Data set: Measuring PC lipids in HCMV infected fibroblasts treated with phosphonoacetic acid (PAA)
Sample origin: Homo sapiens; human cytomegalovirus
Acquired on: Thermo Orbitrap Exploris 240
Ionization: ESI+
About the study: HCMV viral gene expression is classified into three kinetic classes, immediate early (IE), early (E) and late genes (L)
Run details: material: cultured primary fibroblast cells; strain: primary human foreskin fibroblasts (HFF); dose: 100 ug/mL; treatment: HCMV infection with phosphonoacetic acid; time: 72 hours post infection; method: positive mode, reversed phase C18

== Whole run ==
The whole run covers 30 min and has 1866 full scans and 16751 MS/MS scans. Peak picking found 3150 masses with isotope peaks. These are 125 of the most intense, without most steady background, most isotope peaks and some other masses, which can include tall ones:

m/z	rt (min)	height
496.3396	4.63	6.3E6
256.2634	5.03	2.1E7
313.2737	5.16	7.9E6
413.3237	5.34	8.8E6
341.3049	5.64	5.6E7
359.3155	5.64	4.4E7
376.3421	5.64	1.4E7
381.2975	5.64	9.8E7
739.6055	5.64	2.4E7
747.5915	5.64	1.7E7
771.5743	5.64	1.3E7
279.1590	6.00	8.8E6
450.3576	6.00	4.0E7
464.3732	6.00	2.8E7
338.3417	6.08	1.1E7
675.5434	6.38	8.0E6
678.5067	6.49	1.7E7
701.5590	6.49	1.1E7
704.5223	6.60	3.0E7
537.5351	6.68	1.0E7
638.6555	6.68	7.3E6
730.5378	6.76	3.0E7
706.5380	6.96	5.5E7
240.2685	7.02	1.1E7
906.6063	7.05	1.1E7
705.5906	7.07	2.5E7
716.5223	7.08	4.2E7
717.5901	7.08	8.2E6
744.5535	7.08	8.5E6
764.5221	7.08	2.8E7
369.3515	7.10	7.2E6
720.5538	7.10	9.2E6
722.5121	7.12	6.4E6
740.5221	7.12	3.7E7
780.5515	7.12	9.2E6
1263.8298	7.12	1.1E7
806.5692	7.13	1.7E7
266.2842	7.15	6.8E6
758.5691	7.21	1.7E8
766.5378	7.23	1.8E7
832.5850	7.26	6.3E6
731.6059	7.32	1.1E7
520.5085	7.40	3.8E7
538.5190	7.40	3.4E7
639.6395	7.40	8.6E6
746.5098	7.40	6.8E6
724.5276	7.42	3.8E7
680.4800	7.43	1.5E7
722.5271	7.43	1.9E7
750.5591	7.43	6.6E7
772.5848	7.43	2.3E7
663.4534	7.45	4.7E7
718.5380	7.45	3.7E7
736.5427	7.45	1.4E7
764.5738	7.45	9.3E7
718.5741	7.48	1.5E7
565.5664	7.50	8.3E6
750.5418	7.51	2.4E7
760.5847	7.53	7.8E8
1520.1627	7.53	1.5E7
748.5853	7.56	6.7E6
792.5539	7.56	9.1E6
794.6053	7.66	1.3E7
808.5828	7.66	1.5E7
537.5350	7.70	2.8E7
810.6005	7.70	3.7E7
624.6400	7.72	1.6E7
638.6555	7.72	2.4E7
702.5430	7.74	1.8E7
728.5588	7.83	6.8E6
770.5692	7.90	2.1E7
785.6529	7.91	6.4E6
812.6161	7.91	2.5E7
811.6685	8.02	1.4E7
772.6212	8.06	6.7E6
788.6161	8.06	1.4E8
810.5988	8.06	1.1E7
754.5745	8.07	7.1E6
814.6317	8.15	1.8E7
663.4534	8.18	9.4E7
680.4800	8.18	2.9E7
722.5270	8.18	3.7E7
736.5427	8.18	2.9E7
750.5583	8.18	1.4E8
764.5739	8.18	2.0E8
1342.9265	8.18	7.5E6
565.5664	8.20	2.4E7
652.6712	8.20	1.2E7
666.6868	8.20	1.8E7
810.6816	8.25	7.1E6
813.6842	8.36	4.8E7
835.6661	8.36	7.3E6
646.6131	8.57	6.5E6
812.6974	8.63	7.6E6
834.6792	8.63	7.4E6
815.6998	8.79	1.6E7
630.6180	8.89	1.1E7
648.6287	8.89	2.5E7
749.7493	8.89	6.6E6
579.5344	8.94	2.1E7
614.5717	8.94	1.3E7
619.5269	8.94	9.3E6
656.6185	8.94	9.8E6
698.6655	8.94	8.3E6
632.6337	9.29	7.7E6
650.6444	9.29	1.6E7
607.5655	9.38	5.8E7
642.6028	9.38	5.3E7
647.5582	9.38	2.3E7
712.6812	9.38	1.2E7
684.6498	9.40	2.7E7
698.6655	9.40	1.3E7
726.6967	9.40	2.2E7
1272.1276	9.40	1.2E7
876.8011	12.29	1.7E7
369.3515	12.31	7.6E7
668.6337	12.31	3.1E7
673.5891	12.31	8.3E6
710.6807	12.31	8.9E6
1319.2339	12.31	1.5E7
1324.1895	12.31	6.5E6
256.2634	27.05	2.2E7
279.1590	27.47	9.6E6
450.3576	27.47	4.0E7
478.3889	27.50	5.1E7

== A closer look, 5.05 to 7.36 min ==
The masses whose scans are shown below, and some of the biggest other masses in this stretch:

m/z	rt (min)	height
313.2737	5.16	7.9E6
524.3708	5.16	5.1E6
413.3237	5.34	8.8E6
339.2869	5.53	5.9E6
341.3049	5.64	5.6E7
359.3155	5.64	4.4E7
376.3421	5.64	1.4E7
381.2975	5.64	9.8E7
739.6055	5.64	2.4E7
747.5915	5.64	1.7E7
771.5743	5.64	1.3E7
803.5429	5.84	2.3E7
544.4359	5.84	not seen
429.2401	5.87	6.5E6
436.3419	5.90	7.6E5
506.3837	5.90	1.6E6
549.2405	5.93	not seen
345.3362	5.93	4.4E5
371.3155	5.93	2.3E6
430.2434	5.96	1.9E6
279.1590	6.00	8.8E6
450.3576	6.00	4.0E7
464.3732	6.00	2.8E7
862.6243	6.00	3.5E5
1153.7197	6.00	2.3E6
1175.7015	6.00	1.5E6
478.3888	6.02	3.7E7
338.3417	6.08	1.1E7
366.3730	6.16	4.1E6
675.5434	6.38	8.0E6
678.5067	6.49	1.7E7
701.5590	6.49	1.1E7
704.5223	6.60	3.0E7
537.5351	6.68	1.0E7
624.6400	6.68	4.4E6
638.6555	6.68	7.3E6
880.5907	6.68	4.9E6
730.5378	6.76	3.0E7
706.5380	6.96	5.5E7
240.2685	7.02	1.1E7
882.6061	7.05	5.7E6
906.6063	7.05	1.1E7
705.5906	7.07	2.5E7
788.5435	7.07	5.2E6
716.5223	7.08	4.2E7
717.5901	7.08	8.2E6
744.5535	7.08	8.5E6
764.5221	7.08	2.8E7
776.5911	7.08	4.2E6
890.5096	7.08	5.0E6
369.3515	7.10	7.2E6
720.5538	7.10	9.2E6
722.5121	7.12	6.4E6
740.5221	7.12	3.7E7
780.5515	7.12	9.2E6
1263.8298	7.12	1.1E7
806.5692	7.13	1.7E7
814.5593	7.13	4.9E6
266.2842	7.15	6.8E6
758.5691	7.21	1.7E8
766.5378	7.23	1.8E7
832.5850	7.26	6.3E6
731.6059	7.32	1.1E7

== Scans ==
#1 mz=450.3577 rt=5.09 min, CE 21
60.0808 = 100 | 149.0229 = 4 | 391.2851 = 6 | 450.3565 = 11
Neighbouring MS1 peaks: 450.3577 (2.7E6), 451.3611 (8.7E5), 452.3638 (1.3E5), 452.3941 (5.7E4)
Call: Composition C27H48NO4+; not identified further. Confidence 0.97.
Peak assignments:
450.3565 C27H48NO4+ (precursor)
391.2851 C24H39O4+ (C3H9N lost)
149.0229 C8H5O3+
60.0808 C3H10N+

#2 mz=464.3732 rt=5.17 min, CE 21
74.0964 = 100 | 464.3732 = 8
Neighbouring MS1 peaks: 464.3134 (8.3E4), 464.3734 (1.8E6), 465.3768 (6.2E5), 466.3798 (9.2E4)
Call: Ion formula probably C28H50NO4+. Confidence 0.78.
Peak assignments:
464.3732 C28H50NO4+ (precursor)
74.0964 C4H12N+

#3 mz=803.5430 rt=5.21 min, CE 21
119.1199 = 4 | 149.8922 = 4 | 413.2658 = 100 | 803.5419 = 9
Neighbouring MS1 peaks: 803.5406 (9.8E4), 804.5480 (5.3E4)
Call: Composition C48H76NaO8+; not identified further. Confidence 0.92. Class: Steroids and steroid derivatives.
Peak assignments:
803.5419 C48H76NaO8+ (precursor)
413.2658 C24H38NaO4+

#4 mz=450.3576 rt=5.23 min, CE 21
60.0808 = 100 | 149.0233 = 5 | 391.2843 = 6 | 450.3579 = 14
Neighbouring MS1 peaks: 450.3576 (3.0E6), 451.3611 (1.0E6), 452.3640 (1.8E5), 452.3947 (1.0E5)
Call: Composition C27H48NO4+; not identified further. Confidence 0.97.
Peak assignments:
450.3579 C27H48NO4+ (precursor)
391.2843 C24H39O4+ (C3H9N lost)
149.0233 C8H5O3+
60.0808 C3H10N+

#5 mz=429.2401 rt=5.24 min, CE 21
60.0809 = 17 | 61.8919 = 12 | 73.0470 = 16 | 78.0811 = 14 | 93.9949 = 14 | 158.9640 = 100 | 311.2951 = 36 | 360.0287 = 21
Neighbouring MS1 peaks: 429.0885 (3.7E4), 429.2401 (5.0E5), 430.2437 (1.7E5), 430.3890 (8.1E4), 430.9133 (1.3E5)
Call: Reads as siloxane background ion. This scan alone may not settle the call. Confidence 0.93.

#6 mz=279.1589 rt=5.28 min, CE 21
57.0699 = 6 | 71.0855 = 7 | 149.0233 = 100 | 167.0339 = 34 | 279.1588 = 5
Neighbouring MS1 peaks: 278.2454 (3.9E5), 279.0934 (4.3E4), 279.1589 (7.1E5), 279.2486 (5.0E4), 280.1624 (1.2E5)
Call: Tentatively MEHP, CCCCC(CC)COC(=O)c1ccccc1C(=O)O (C16H22O4, [M+H]+). Confidence 0.67. Class: Benzene and substituted derivatives.
Peak assignments:
279.1588 C16H23O4+ (precursor)
167.0339 C8H7O4+
149.0233 C8H5O3+
71.0855 C5H11+
57.0699 C4H9+
Ranked candidates for C16H22O4 [M+H]+:
MEHP, CCCCC(CC)COC(=O)c1ccccc1C(=O)O, p=67%
Octyl hydrogen phthalate, CCCCCCCCOC(=O)c1ccccc1C(=O)O, p=4%
not listed, p=29%

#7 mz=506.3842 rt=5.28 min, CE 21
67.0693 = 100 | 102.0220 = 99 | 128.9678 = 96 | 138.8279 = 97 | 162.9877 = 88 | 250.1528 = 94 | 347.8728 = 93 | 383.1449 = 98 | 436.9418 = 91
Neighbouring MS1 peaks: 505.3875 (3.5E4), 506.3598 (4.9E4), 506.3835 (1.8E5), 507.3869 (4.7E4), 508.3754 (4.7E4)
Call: Ion formula probably C30H52NO5+. This scan alone may not settle the call. Some main peaks are unassigned, so the spectrum may be mixed.

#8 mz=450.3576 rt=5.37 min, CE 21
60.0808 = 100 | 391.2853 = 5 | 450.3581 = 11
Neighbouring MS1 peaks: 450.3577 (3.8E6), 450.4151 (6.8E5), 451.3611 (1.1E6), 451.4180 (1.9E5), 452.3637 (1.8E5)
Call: Composition C27H48NO4+; not identified further. Confidence 0.97.
Peak assignments:
450.3581 C27H48NO4+ (precursor)
391.2853 C24H39O4+ (C3H9N lost)
60.0808 C3H10N+

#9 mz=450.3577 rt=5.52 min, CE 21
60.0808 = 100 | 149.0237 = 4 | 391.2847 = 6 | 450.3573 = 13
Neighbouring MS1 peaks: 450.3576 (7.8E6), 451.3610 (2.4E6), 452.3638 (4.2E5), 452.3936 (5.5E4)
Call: Composition C27H48NO4+; not identified further. Confidence 0.97.
Peak assignments:
450.3573 C27H48NO4+ (precursor)
391.2847 C24H39O4+ (C3H9N lost)
149.0237 C8H5O3+
60.0808 C3H10N+

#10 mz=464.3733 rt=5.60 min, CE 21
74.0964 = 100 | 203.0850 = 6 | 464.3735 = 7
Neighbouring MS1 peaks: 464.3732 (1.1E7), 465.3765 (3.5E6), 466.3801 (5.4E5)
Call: Ion formula probably C28H50NO4+. Confidence 0.78.
Peak assignments:
464.3735 C28H50NO4+ (precursor)
74.0964 C4H12N+

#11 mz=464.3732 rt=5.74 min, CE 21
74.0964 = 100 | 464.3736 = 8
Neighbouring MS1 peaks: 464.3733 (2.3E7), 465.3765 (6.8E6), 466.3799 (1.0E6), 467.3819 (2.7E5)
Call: Ion formula probably C28H50NO4+. Confidence 0.78.
Peak assignments:
464.3736 C28H50NO4+ (precursor)
74.0964 C4H12N+

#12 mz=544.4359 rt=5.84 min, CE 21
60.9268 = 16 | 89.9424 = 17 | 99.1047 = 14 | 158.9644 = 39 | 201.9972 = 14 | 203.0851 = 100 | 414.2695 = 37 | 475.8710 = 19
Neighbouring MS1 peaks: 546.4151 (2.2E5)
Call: Ion formula probably C34H58NO4+.

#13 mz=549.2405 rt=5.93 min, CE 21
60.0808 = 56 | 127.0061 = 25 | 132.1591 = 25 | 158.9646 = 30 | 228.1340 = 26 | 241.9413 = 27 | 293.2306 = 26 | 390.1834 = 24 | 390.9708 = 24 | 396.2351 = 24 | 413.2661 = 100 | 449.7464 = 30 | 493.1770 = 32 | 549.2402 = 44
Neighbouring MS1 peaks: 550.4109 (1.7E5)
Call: Precursor loses C4H8 to 493.1770.

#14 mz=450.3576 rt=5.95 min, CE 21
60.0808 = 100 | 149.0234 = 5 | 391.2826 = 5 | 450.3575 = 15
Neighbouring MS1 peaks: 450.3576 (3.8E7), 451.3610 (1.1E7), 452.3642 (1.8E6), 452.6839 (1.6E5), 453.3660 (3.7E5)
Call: Composition C27H48NO4+; not identified further. Confidence 0.97.
Peak assignments:
450.3575 C27H48NO4+ (precursor)
149.0234 C8H5O3+
60.0808 C3H10N+

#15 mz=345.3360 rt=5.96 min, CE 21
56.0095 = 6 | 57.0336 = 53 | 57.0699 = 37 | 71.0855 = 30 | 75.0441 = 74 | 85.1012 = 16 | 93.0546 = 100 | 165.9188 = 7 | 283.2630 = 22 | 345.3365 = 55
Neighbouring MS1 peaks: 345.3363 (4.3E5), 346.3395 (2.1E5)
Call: C21H44O3, seen as [M+H]+: MG O-18:0. Branching and the place of the chain on the backbone are not determined. Class: ether monoacylglycerol.
Peak assignments:
345.3365 C21H45O3+ (precursor)
93.0546 C3H9O3+
85.1012 C6H13+
75.0441 C3H7O2+
71.0855 C5H11+
57.0699 C4H9+
57.0336 C3H5O+

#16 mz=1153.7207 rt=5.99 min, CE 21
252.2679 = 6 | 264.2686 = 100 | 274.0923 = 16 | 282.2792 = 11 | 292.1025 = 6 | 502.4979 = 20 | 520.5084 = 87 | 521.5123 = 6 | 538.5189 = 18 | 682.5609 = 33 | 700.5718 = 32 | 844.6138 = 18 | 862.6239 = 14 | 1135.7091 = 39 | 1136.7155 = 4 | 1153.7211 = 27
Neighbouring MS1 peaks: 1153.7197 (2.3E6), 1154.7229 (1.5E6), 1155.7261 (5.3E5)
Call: C57H105N2O21+; most likely C57H104N2O21 as [M+H]+. No structure assigned. Confidence 0.94. Class: Sphingolipids.
Peak assignments:
1153.7211 C57H105N2O21+ (precursor)
1135.7091 C57H103N2O20+ (H2O lost)
862.6239 C46H88NO13+
844.6138 C46H86NO12+
700.5718 C40H78NO8+
682.5609 C40H76NO7+
502.4979 C34H64NO+
292.1025 C11H18NO8+
282.2792 C18H36NO+
274.0923 C11H16NO7+
264.2686 C18H34N+
252.2679 C17H34N+
Ranked candidates for C57H104N2O21 [M+H]+:
GM3 d18:1/16:0, CCCCCCCCCCCCCC=CC(O)C(COC1OC(CO)C(OC2OC(CO)C(O)C(OC3(C(=O)O)CC(O)C(NC(C)=O)C(C(O)C(O)CO)O3)C2O)C(O)C1O)NC(=O)CCCCCCCCCCCCCCC, p=51%
GM3 d20:1/14:0, CCCCCCCCCCCCCCCC=CC(O)C(COC1OC(CO)C(OC2OC(CO)C(O)C(OC3(C(=O)O)CC(O)C(NC(C)=O)C(C(O)C(O)CO)O3)C2O)C(O)C1O)NC(=O)CCCCCCCCCCCCC, p=5%
CCCCCCCCCCCCCC=CC(O)C(COC1OC(CO)C(O)C(OC2OC(CO)C(O)C(OC3(C(=O)O)CC(O)C(NC(C)=O)C(C(O)C(O)CO)O3)C2O)C1O)NC(=O)CCCCCCCCCCCCCCC, p=3%
not listed, p=41%

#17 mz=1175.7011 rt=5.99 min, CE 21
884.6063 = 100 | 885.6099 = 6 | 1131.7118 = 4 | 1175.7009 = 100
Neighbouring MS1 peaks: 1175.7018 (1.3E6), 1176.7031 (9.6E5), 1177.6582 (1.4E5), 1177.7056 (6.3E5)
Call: Comes out with scan 16, and the two masses fit one molecule, C57H104N2O21, as [M+H]+ there and [M+Na]+ here. [M+Na]+ of C57H104N2O21; a weak lead is CCCCCCCCCCC=CC(O)C(COC1OC(CO)C(OC2OC(CO)C(O)C(OC3(C(=O)O)CC(O)C(NC(C)=O)C(C(O)C(O)CO)O3)C2O)C(O)C1O)NC(=O)CCCCCCCCCCCCCCCCCC or something close to it. Confidence 0.52. Class: Sphingolipids.
Peak assignments:
1175.7009 C57H104N2NaO21+ (precursor)
1131.7118 C56H104N2NaO19+ (CO2 lost)
884.6063 C46H87NNaO13+

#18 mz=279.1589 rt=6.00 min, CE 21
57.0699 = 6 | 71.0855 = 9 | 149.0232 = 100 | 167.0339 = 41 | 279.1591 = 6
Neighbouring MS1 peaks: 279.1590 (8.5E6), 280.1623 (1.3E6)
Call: Composition C16H23O4+; not identified further. Confidence 1.00. Class: Benzene and substituted derivatives.
Peak assignments:
279.1591 C16H23O4+ (precursor)
167.0339 C8H7O4+
149.0232 C8H5O3+
71.0855 C5H11+
57.0699 C4H9+

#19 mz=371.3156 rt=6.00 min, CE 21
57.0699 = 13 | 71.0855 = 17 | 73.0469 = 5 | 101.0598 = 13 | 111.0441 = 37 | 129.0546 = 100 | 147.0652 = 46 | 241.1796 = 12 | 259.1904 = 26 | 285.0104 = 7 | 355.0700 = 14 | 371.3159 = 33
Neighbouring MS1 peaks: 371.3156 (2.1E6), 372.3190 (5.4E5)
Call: [M+H]+ of Di(2-ethylhexyl) adipate (C22H42O4); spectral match. C(C)CCC(CC)COC(=O)CCCCC(=O)OCC(CC)CCCC Stereochemistry is not determined. Compound class: Lipids and lipid-like molecules > Fatty Acyls.
Peak assignments:
371.3159 C22H43O4+ (precursor)
259.1904 C14H27O4+ (*OC(=O)CCCCC(=O)OCC(CC)CCCC)
241.1796 C14H25O3+ (*C(=O)CCCCC(=O)OCC(CC)CCCC)
147.0652 C6H11O4+
129.0546 C6H9O3+
111.0441 C6H7O2+
101.0598 C5H9O2+
71.0855 C5H11+
57.0699 C4H9+ (*CCCC)

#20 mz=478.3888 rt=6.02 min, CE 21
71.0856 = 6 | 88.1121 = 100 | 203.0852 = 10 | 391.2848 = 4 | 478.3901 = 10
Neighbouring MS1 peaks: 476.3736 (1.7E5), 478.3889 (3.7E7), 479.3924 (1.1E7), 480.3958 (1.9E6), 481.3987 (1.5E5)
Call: Ion formula probably C29H52NO4+. Confidence 0.78.
Peak assignments:
478.3901 C29H52NO4+ (precursor)
391.2848 C24H39O4+ (C5H13N lost)
88.1121 C5H14N+
71.0856 C5H11+

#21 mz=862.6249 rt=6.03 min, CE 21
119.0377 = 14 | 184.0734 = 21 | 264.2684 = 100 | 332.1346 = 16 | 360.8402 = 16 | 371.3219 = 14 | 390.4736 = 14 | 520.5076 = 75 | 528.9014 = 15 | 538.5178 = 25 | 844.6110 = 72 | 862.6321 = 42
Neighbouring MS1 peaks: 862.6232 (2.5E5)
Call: Comes out with scan 16, which has this ion among its fragments, so it may be a piece broken off in the ion source. Going by this scan only: Tentatively the lipid Hex2Cer 34:1;O2 (C46H87NO13, [M+H]+). This scan alone may not settle the call. Confidence 0.62.
Peak assignments:
862.6321 C46H88NO13+ (precursor)
538.5178 C34H68NO3+
520.5076 C34H66NO2+
332.1346 C14H22NO8+
264.2684 C18H34N+

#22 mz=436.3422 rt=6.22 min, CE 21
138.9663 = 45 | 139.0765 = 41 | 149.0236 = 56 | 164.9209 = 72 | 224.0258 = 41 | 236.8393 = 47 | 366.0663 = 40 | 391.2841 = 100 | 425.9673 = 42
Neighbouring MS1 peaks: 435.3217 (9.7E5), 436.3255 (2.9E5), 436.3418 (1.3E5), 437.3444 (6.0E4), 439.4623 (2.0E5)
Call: Ion formula probably C26H46NO4+. The spectrum may be mixed.

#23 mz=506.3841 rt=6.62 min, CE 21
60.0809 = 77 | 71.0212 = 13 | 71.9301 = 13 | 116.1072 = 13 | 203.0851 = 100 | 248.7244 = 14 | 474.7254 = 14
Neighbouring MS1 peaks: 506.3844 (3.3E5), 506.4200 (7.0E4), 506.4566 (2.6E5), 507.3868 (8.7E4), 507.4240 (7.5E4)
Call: Ion formula probably C30H52NO5+. Confidence 0.75.
Peak assignments:
203.0851 C16H11+
116.1072 C6H14NO+
60.0809 C3H10N+

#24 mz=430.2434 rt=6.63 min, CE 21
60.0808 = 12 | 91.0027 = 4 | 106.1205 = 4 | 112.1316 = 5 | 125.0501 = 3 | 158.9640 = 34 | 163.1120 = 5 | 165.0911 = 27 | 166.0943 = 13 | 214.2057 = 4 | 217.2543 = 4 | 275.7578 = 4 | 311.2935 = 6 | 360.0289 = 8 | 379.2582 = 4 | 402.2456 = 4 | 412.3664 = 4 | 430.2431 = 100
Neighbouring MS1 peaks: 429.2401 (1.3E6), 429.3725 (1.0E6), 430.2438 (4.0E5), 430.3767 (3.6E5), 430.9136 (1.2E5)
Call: Ion formula probably C21H36NO8+. The call may need more than this one scan. The spectrum may be mixed.

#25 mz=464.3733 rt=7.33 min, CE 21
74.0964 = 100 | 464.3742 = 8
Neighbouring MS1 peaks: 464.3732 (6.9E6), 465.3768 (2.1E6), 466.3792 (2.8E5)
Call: Ion formula probably C28H50NO4+. Confidence 0.71.
Peak assignments:
464.3742 C28H50NO4+ (precursor)
74.0964 C4H12N+

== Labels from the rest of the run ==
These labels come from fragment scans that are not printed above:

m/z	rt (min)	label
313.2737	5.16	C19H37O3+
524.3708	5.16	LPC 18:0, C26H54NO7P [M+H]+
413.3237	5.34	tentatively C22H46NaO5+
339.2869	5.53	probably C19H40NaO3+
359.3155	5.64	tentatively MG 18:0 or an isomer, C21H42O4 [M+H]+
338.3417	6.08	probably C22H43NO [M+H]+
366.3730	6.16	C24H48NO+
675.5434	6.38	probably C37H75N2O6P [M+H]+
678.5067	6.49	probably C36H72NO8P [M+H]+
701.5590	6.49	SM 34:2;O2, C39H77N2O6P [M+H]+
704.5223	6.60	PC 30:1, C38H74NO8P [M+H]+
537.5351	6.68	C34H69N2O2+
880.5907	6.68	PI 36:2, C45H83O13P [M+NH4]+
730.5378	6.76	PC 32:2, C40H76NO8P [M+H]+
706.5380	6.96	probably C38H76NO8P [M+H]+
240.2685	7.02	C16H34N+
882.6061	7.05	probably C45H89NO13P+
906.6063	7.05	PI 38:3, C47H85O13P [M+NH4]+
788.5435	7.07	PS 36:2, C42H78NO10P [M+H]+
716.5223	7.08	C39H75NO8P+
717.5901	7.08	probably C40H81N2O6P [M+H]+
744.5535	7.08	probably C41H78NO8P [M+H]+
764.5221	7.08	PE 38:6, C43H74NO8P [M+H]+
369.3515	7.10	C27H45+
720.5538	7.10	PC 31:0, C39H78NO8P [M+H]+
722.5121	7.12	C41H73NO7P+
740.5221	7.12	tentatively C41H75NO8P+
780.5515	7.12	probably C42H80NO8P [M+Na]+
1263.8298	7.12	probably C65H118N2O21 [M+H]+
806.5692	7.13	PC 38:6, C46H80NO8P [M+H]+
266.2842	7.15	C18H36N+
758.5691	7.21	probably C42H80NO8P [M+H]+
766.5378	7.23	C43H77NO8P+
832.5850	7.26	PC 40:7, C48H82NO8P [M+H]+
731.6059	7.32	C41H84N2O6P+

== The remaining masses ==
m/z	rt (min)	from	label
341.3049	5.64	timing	probably [M+H-H2O]+ of the molecule that gives 359.3155 (tentatively MG 18:0 or an isomer)
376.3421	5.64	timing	probably [M+NH4]+ of the molecule that gives 359.3155 (tentatively MG 18:0 or an isomer)
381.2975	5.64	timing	probably [M+Na]+ of the molecule that gives 359.3155 (tentatively MG 18:0 or an isomer)
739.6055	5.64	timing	probably [2M+Na]+ of the molecule that gives 359.3155 (tentatively MG 18:0 or an isomer)
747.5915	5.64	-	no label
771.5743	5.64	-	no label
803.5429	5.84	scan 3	C48H76NaO8+
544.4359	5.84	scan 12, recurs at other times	tentatively C34H58NO4+ (not in the survey scan, so doubtful) (perhaps background, or a peak's tail)
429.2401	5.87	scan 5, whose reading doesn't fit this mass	no label
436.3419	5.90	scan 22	tentatively C26H46NO4+ (the spectrum may be mixed)
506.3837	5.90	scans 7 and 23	tentatively C30H52NO5+ (the spectrum may be mixed)
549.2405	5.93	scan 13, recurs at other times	no label (perhaps background, or a peak's tail)
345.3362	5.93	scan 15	putatively MG O-18:0, C21H44O3 [M+H]+
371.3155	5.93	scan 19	putatively Di(2-ethylhexyl) adipate, C22H42O4 [M+H]+, usually a lab contaminant
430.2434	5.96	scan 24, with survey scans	probably an isotope peak of 429.2401, and not the ion that its scan alone suggests
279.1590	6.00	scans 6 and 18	tentatively MEHP, C16H22O4 [M+H]+, usually a lab contaminant
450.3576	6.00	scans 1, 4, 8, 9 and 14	C27H48NO4+
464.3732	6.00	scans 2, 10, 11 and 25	tentatively C28H50NO4+
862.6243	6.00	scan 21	tentatively Hex2Cer 34:1;O2, C46H87NO13 [M+H]+
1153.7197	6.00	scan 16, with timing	probably [M+H]+ of the molecule that gives 1175.7015 (C57H104N2O21)
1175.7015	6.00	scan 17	tentatively CCCCCCCCCCC=CC(O)C(COC1OC(CO)C(OC2OC(CO)C(O)C(OC3(C(=O)O)CC(O)C(NC(C)=O)C(C(O)C(O)CO)O3)C2O)C(O)C1O)NC(=O)CCCCCCCCCCCCCCCCCC or an isomer, C57H104N2O21 [M+Na]+
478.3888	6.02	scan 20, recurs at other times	tentatively C29H52NO4+ (perhaps background, or a peak's tail)
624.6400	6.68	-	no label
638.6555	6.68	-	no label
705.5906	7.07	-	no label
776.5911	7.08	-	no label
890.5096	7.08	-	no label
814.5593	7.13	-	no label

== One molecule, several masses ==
- At 5.64 min, 5 masses probably come from one molecule, tentatively MG 18:0 or an isomer (C21H42O4): 359.3155 [M+H]+, 381.2975 [M+Na]+, 376.3421 [M+NH4]+, 341.3049 [M+H-H2O]+ and 739.6055 [2M+Na]+.
- At 6.00 min, 2 masses probably come from one molecule, tentatively CCCCCCCCCCC=CC(O)C(COC1OC(CO)C(OC2OC(CO)C(O)C(OC3(C(=O)O)CC(O)C(NC(C)=O)C(C(O)C(O)CO)O3)C2O)C(O)C1O)NC(=O)CCCCCCCCCCCCCCCCCC or an isomer (C57H104N2O21): 1175.7015 [M+Na]+ and 1153.7197 [M+H]+.